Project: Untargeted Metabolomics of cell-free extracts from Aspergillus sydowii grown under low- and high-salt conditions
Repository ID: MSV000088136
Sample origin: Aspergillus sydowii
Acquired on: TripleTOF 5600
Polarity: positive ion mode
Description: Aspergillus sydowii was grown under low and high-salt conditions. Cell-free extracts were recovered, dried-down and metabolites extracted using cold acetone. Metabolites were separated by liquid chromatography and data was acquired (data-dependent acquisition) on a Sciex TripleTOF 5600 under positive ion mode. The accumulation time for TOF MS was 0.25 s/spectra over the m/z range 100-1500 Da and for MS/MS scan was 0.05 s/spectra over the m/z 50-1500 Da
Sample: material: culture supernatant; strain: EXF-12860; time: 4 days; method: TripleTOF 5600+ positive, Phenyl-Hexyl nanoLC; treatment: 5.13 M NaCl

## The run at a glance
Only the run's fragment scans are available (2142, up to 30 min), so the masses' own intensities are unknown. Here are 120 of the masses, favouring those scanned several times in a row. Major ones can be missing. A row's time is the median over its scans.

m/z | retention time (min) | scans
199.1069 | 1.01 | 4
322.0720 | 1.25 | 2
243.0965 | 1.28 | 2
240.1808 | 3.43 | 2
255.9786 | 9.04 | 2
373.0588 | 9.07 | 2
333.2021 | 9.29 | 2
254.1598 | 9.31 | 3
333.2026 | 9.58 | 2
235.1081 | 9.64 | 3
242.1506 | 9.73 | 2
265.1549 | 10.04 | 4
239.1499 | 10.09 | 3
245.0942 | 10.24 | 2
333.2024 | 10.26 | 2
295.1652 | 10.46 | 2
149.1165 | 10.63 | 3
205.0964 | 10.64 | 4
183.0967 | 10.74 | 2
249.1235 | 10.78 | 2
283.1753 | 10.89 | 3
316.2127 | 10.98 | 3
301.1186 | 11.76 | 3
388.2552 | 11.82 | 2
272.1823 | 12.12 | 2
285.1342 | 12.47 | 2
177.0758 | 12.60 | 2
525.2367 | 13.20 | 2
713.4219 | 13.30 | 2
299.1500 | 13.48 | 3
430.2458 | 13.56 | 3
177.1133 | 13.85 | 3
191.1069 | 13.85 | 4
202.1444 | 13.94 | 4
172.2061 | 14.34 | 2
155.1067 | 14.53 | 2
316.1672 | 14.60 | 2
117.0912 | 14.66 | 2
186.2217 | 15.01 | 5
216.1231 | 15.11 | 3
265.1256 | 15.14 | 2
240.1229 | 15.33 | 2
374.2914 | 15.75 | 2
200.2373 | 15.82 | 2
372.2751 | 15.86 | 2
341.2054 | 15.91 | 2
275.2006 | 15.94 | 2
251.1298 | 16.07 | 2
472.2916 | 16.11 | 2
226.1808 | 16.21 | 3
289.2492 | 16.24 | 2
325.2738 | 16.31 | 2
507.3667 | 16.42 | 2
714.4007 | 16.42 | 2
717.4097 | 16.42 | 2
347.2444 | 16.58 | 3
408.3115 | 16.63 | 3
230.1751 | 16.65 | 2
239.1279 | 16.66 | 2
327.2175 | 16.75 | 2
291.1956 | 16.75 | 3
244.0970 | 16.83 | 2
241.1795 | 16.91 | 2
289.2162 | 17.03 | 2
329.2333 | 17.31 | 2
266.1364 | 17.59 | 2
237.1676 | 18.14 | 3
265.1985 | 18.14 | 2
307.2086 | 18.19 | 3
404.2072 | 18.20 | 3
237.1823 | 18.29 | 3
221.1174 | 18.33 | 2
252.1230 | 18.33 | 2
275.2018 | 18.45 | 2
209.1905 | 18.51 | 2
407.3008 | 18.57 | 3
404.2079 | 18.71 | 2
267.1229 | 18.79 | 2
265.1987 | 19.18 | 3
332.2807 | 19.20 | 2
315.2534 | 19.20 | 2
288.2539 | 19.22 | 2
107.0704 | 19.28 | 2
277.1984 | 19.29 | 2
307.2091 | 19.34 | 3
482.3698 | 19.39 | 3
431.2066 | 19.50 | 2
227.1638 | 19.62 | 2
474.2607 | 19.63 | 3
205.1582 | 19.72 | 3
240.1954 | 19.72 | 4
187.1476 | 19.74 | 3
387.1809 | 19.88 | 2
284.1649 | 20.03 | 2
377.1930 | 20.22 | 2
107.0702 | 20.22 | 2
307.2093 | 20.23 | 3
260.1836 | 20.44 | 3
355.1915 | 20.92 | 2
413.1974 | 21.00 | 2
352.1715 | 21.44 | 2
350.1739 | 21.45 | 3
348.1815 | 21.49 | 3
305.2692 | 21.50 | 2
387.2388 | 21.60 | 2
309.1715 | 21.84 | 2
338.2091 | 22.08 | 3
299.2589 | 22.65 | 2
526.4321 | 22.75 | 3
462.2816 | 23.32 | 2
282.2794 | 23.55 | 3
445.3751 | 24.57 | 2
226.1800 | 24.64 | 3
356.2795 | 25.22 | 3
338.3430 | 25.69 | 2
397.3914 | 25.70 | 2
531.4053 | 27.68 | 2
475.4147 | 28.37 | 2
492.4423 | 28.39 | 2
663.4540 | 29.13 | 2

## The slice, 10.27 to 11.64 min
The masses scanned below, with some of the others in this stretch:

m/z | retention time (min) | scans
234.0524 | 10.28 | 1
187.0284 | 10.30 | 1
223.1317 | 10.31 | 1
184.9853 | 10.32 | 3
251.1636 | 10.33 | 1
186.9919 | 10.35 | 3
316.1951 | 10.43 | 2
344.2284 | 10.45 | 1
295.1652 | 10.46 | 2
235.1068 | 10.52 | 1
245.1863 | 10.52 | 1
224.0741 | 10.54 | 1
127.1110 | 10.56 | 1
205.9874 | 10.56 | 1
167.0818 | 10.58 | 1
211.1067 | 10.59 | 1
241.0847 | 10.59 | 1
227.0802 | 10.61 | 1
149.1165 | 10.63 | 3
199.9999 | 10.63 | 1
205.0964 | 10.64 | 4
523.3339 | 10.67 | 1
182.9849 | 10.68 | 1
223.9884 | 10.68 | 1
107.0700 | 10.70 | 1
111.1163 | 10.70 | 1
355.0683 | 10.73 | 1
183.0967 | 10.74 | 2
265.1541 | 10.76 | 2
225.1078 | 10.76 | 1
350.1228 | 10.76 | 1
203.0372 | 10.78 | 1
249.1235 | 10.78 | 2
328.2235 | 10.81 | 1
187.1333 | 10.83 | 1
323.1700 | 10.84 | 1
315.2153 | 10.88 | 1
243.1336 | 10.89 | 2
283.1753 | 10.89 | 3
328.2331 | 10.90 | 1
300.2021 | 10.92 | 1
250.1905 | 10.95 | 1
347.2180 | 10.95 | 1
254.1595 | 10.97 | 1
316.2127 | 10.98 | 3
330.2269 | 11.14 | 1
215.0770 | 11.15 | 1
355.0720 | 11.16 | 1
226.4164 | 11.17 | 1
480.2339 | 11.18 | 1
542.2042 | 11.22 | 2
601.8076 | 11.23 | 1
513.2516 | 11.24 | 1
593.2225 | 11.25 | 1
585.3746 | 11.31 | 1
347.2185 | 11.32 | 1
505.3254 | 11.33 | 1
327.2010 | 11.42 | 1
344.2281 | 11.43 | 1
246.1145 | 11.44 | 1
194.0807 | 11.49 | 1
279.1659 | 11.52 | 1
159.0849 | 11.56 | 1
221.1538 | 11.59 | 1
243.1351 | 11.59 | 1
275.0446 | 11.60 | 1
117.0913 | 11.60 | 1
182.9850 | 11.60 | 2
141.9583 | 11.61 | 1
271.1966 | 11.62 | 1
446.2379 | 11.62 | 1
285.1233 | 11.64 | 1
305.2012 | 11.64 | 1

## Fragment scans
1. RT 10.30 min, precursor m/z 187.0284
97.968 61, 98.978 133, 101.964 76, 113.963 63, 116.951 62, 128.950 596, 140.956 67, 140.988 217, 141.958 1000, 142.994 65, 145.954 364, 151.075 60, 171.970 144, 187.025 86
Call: Reads as inorganic or metal-containing ion.

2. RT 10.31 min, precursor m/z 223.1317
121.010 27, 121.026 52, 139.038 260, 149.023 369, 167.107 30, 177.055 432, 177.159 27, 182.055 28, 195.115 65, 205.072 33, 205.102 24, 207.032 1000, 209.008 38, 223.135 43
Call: Likely formula C13H18O3 ([M+H]+, ion C13H19O3+). Much of the strong signal is not assigned to this ion.

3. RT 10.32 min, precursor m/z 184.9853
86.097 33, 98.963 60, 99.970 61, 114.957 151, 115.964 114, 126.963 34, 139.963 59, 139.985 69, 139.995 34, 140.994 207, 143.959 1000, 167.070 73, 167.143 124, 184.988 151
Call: Reads as inorganic or metal-containing ion.

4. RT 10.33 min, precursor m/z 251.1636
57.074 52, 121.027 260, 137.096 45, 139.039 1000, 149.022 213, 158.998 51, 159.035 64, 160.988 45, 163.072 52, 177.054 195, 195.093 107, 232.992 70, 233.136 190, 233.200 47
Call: Best ion formula, uncertain: C15H23O3+.
Fragment ions: m/z 139.039 C7H7O3+ (loss of C8H16); m/z 137.096 C9H13O+ (loss of C6H10O2)

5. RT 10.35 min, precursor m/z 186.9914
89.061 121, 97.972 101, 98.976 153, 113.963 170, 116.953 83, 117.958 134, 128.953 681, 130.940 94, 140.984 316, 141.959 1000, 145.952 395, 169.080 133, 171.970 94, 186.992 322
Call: Reads as inorganic or metal-containing ion.

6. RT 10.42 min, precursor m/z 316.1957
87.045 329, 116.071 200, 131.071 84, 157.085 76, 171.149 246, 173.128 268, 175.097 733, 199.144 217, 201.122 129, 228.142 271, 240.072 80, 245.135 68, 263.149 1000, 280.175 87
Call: Fragments with one fitting formula: 131.071 C6H11O3+, 116.071 C5H10NO2+, 87.045 C4H7O2+. No confident formula. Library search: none.

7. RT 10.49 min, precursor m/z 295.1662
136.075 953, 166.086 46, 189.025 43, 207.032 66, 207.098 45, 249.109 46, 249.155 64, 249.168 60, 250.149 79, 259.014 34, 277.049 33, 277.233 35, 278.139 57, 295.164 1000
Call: Likely formula C15H22N2O4 ([M+H]+, ion C15H23N2O4+).
Fragment ions: m/z 295.164 C15H23N2O4+ (precursor); m/z 278.139 C15H20NO4+ (loss of NH3); m/z 166.086 C9H12NO2+ (loss of C6H11NO2); m/z 136.075 C8H10NO+ (loss of C7H13NO3)

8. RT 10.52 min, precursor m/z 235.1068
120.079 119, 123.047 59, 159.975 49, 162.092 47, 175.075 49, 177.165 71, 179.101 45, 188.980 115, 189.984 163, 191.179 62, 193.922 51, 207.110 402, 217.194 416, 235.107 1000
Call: Best ion formula, uncertain: C12H15N2O3+.

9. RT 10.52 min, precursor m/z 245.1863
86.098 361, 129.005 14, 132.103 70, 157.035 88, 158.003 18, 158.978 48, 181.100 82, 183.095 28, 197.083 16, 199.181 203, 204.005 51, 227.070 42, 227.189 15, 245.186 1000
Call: Likely formula C12H24N2O3 ([M+H]+, ion C12H25N2O3+).
Fragment ions: m/z 245.186 C12H25N2O3+ (precursor); m/z 199.181 C11H23N2O+ (loss of CH2O2); m/z 132.103 C6H14NO2+ (loss of C6H11NO); m/z 86.098 C5H12N+ (loss of C7H13NO3)
Ranked candidates for C12H24N2O3 [M+H]+: Leucylleucine, CC(C)CC(N)C(=O)NC(CC(C)C)C(=O)O: 0.08; H-Leu-Ile-OH, CCC(C)C(NC(=O)C(N)CC(C)C)C(=O)O: 0.05; H-Ile-Leu-OH, CCC(C)C(N)C(=O)NC(CC(C)C)C(=O)O: 0.03; other: 0.84

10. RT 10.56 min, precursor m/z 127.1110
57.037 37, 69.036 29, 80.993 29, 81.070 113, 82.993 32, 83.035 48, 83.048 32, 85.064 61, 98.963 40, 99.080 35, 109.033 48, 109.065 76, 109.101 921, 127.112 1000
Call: Best ion formula, uncertain: C8H15O+. May be an in-source fragment.
Fragment ions: m/z 127.112 C8H15O+ (precursor); m/z 109.101 C8H13+ (loss of H2O); m/z 85.064 C5H9O+ (loss of C3H6); m/z 81.070 C6H9+ (loss of C2H6O)

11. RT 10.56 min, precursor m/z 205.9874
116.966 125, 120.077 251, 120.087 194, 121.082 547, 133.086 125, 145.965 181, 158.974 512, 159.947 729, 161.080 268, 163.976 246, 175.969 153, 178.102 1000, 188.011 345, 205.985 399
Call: Losses from the precursor: C2H2O to 163.976, C2H6O to 159.947. No confident formula. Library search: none.

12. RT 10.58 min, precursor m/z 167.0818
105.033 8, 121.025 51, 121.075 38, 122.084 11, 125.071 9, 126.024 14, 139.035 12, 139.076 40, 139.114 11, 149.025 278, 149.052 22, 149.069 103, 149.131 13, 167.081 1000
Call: Likely formula C8H10N2O2 ([M+H]+, ion C8H11N2O2+).

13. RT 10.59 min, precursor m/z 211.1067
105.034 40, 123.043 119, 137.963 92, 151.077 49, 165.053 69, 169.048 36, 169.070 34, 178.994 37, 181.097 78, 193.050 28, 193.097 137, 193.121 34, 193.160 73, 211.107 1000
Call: Losses from the precursor: H2O to 193.097, CH2O to 181.097. No confident formula. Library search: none.

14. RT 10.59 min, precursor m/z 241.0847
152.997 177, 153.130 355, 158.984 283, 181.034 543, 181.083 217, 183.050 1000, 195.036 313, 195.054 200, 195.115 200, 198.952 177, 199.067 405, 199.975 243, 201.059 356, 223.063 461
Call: No confident formula. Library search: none.

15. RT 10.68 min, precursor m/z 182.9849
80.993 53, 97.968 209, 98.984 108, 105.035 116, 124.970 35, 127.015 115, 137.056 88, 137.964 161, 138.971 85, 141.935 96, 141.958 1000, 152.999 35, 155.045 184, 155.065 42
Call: Losses from the precursor: CH3NO to 137.964. No confident formula. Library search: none.

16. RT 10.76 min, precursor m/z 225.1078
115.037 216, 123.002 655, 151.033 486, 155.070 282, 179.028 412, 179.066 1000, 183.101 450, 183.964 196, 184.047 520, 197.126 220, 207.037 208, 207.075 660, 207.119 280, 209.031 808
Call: Losses from the precursor: C2H6O to 179.066. No confident formula. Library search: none.

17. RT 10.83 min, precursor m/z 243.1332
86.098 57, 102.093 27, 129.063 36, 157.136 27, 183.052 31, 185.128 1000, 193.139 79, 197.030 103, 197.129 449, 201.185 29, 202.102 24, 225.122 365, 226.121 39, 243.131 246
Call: Likely formula C11H18N2O4 ([M+H]+, ion C11H19N2O4+). Class: Carboxylic acids and derivatives.
Fragment ions: m/z 225.122 C11H17N2O3+ (loss of H2O); m/z 197.129 C10H17N2O2+ (loss of CH2O2); m/z 185.128 C9H17N2O2+ (loss of C2H2O2); m/z 86.098 C5H12N+ (loss of C6H7NO4)

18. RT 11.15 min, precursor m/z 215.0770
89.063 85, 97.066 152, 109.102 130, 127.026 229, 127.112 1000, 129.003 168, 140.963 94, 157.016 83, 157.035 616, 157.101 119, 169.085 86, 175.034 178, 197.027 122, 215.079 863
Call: No confident formula. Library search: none.

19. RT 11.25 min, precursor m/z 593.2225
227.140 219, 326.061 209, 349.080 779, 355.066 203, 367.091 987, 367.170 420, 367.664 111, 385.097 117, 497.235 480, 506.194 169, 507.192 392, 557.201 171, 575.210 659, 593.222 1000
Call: Losses from the precursor: H2O to 575.210, 2 H2O to 557.201. Candidate ion formulas, none certain: C28H34N4NaO9+ 0.15. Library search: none.

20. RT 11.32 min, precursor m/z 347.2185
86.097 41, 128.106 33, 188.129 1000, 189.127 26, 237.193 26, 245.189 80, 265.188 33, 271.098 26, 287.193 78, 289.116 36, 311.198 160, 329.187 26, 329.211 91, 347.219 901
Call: Likely formula C16H30N2O6 ([M+H]+, ion C16H31N2O6+). Class: Carboxylic acids and derivatives.
Fragment ions: m/z 347.219 C16H31N2O6+ (precursor); m/z 311.198 C16H27N2O4+ (loss of 2 H2O); m/z 188.129 C9H18NO3+ (loss of C7H13NO3); m/z 86.097 C5H12N+

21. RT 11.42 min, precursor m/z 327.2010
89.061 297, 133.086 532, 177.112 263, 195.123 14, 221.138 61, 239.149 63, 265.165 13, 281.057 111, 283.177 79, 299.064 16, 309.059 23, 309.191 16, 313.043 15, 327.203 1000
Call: Ion formula C14H31O8+; adduct and structure open.
Fragment ions: m/z 327.203 C14H31O8+ (precursor); m/z 283.177 C12H27O7+ (loss of C2H4O); m/z 239.149 C10H23O6+ (loss of C4H8O2); m/z 221.138 C10H21O5+ (loss of C4H10O3); m/z 177.112 C8H17O4+ (loss of C6H14O4); m/z 133.086 C6H13O3+ (loss of C8H18O5); m/z 89.061 C4H9O2+

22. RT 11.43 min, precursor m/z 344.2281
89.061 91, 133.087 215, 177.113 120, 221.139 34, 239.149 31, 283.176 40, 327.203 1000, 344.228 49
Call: [M+NH4]+ of C14H30O8: heptaethylene glycol, OCCOCCOCCOCCOCCOCCOCCO. Class: Organooxygen compounds.
Fragment ions: m/z 344.228 C14H34NO8+ (precursor); m/z 327.203 C14H31O8+ (loss of NH3); m/z 283.176 C12H27O7+ (*OCCOCCOCCOCCOCCOCCO); m/z 177.113 C8H17O4+ (*CCOCCOCCOCCO); m/z 133.087 C6H13O3+ (*CCOCCOCCO); m/z 89.061 C4H9O2+ (*CCOCCO)
Ranked candidates for C14H30O8 [M+NH4]+: heptaethylene glycol, OCCOCCOCCOCCOCCOCCOCCO: 0.97; other: 0.03

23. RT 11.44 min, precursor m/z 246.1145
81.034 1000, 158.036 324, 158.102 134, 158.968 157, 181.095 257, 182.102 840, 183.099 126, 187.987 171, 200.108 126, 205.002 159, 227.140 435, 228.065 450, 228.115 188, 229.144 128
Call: Losses from the precursor: CH2O2 to 200.108. Fragments with one fitting formula: 81.034 C5H5O+. No confident formula. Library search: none.

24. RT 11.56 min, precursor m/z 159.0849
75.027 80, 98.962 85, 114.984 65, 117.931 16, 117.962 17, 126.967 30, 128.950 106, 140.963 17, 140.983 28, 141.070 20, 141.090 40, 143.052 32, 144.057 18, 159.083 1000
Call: No confident formula. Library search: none.

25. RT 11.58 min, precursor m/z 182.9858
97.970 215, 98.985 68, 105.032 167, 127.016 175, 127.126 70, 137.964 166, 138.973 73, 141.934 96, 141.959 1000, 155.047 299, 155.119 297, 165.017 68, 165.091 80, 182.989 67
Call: Losses from the precursor: CH3NO to 137.964. No confident formula. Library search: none.

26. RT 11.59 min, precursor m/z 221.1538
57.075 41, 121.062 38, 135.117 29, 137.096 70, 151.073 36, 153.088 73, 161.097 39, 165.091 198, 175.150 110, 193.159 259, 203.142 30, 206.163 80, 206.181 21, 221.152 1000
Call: Losses from the precursor: H2O to 203.142, CO to 193.159, C4H8 to 165.091. Fragments with one fitting formula: 135.117 C10H15+. No confident formula. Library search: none.

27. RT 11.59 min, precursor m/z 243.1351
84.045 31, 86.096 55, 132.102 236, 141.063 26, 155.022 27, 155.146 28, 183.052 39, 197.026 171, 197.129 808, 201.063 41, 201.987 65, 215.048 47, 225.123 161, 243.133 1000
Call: Losses from the precursor: CH2O2 to 197.129. Candidate ion formulas, none certain: C11H19N2O4+ 0.90. The first would be C11H18N2O4 as [M+H]+. If C11H19N2O4+: assigned product ions: 225.123 C11H17N2O3+, 197.129 C10H17N2O2+, 132.102 C6H14NO2+, 86.096 C5H12N+. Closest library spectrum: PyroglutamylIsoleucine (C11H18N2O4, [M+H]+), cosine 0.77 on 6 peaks; too weak to name it.

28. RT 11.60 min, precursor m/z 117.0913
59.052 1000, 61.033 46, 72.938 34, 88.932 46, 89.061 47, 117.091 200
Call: Best ion formula, uncertain: C6H13O2+. This scan alone may not settle the call. Much of the strong signal is not assigned to this ion.

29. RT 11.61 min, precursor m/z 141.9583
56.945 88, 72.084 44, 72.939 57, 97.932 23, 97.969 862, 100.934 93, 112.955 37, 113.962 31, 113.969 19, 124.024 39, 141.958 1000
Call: Reads as inorganic or metal-containing ion.

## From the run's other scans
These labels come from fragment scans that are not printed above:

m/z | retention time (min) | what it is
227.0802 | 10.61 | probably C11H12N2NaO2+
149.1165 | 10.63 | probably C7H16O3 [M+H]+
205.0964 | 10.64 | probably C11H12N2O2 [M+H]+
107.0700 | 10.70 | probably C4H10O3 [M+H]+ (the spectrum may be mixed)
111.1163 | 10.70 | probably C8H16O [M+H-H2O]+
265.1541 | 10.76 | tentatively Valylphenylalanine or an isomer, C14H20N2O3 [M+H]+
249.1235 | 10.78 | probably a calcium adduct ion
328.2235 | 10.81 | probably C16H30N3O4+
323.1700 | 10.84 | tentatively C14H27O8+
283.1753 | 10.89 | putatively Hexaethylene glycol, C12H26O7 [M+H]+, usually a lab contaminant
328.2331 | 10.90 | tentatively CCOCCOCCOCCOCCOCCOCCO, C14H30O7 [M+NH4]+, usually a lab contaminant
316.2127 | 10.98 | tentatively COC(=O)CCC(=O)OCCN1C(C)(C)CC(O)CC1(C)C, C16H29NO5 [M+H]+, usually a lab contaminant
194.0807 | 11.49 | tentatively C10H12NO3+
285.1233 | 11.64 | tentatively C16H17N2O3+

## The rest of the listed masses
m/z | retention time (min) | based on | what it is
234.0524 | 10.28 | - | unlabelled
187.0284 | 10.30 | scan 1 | probably an inorganic or metal-containing ion
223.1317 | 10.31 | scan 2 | probably C13H18O3 [M+H]+ (the spectrum may be mixed)
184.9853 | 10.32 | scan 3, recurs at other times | probably an inorganic or metal-containing ion (perhaps background, or a peak's tail)
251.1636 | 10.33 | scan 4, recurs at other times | tentatively C15H23O3+ (perhaps background, or a peak's tail)
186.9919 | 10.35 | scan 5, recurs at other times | probably an inorganic or metal-containing ion (perhaps background, or a peak's tail)
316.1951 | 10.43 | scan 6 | unlabelled
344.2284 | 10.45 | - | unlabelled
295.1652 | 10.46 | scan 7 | probably C15H22N2O4 [M+H]+
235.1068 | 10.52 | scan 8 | tentatively C12H15N2O3+
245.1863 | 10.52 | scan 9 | probably C12H24N2O3 [M+H]+
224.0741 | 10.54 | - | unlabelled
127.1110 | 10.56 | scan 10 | tentatively C8H15O+
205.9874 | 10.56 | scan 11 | unlabelled
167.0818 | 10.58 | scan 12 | probably C8H10N2O2 [M+H]+
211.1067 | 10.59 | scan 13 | unlabelled
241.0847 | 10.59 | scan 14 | unlabelled
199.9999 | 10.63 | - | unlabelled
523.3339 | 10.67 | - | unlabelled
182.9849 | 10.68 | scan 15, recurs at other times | unlabelled (perhaps background, or a peak's tail)
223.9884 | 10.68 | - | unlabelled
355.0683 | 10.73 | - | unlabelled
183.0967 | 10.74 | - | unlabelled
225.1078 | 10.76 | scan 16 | unlabelled
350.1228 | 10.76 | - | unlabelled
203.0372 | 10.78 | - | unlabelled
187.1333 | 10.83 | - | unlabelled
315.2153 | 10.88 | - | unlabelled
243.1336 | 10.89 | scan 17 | probably C11H18N2O4 [M+H]+
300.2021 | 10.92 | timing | probably [M+NH4]+ of the molecule that gives 283.1753 (putatively Hexaethylene glycol), usually a lab contaminant
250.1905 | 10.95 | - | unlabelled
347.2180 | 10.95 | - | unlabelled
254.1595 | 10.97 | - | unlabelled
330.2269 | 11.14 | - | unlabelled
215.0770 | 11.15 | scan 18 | unlabelled
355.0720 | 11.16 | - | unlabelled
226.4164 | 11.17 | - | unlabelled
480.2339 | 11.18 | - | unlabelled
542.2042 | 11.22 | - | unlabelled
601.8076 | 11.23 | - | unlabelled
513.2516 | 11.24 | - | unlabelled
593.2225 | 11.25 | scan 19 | unlabelled
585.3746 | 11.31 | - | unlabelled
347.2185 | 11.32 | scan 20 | probably C16H30N2O6 [M+H]+
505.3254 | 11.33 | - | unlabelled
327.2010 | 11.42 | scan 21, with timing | probably [M+H]+ of the molecule that gives 344.2281 (heptaethylene glycol), usually a lab contaminant
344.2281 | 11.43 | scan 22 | heptaethylene glycol, C14H30O8 [M+NH4]+, usually a lab contaminant
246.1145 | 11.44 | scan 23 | unlabelled
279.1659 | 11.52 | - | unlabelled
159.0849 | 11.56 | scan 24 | unlabelled
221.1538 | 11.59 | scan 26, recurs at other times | unlabelled (perhaps background, or a peak's tail)
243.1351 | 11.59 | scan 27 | unlabelled
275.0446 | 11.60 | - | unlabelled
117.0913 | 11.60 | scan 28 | tentatively C6H13O2+ (the spectrum may be mixed)
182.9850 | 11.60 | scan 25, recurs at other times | unlabelled (perhaps background, or a peak's tail)
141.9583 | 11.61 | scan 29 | probably an inorganic or metal-containing ion
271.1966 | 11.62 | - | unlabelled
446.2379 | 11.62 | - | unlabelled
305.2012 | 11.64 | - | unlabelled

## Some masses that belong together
- At 10.89 min, 2 masses probably come from one molecule, putatively Hexaethylene glycol (C12H26O7), usually a lab contaminant: 283.1753 [M+H]+ and 300.2021 [M+NH4]+.
- At 11.43 min, 2 masses probably come from one molecule, heptaethylene glycol (C14H30O8), usually a lab contaminant: 344.2281 [M+NH4]+ and 327.2010 [M+H]+.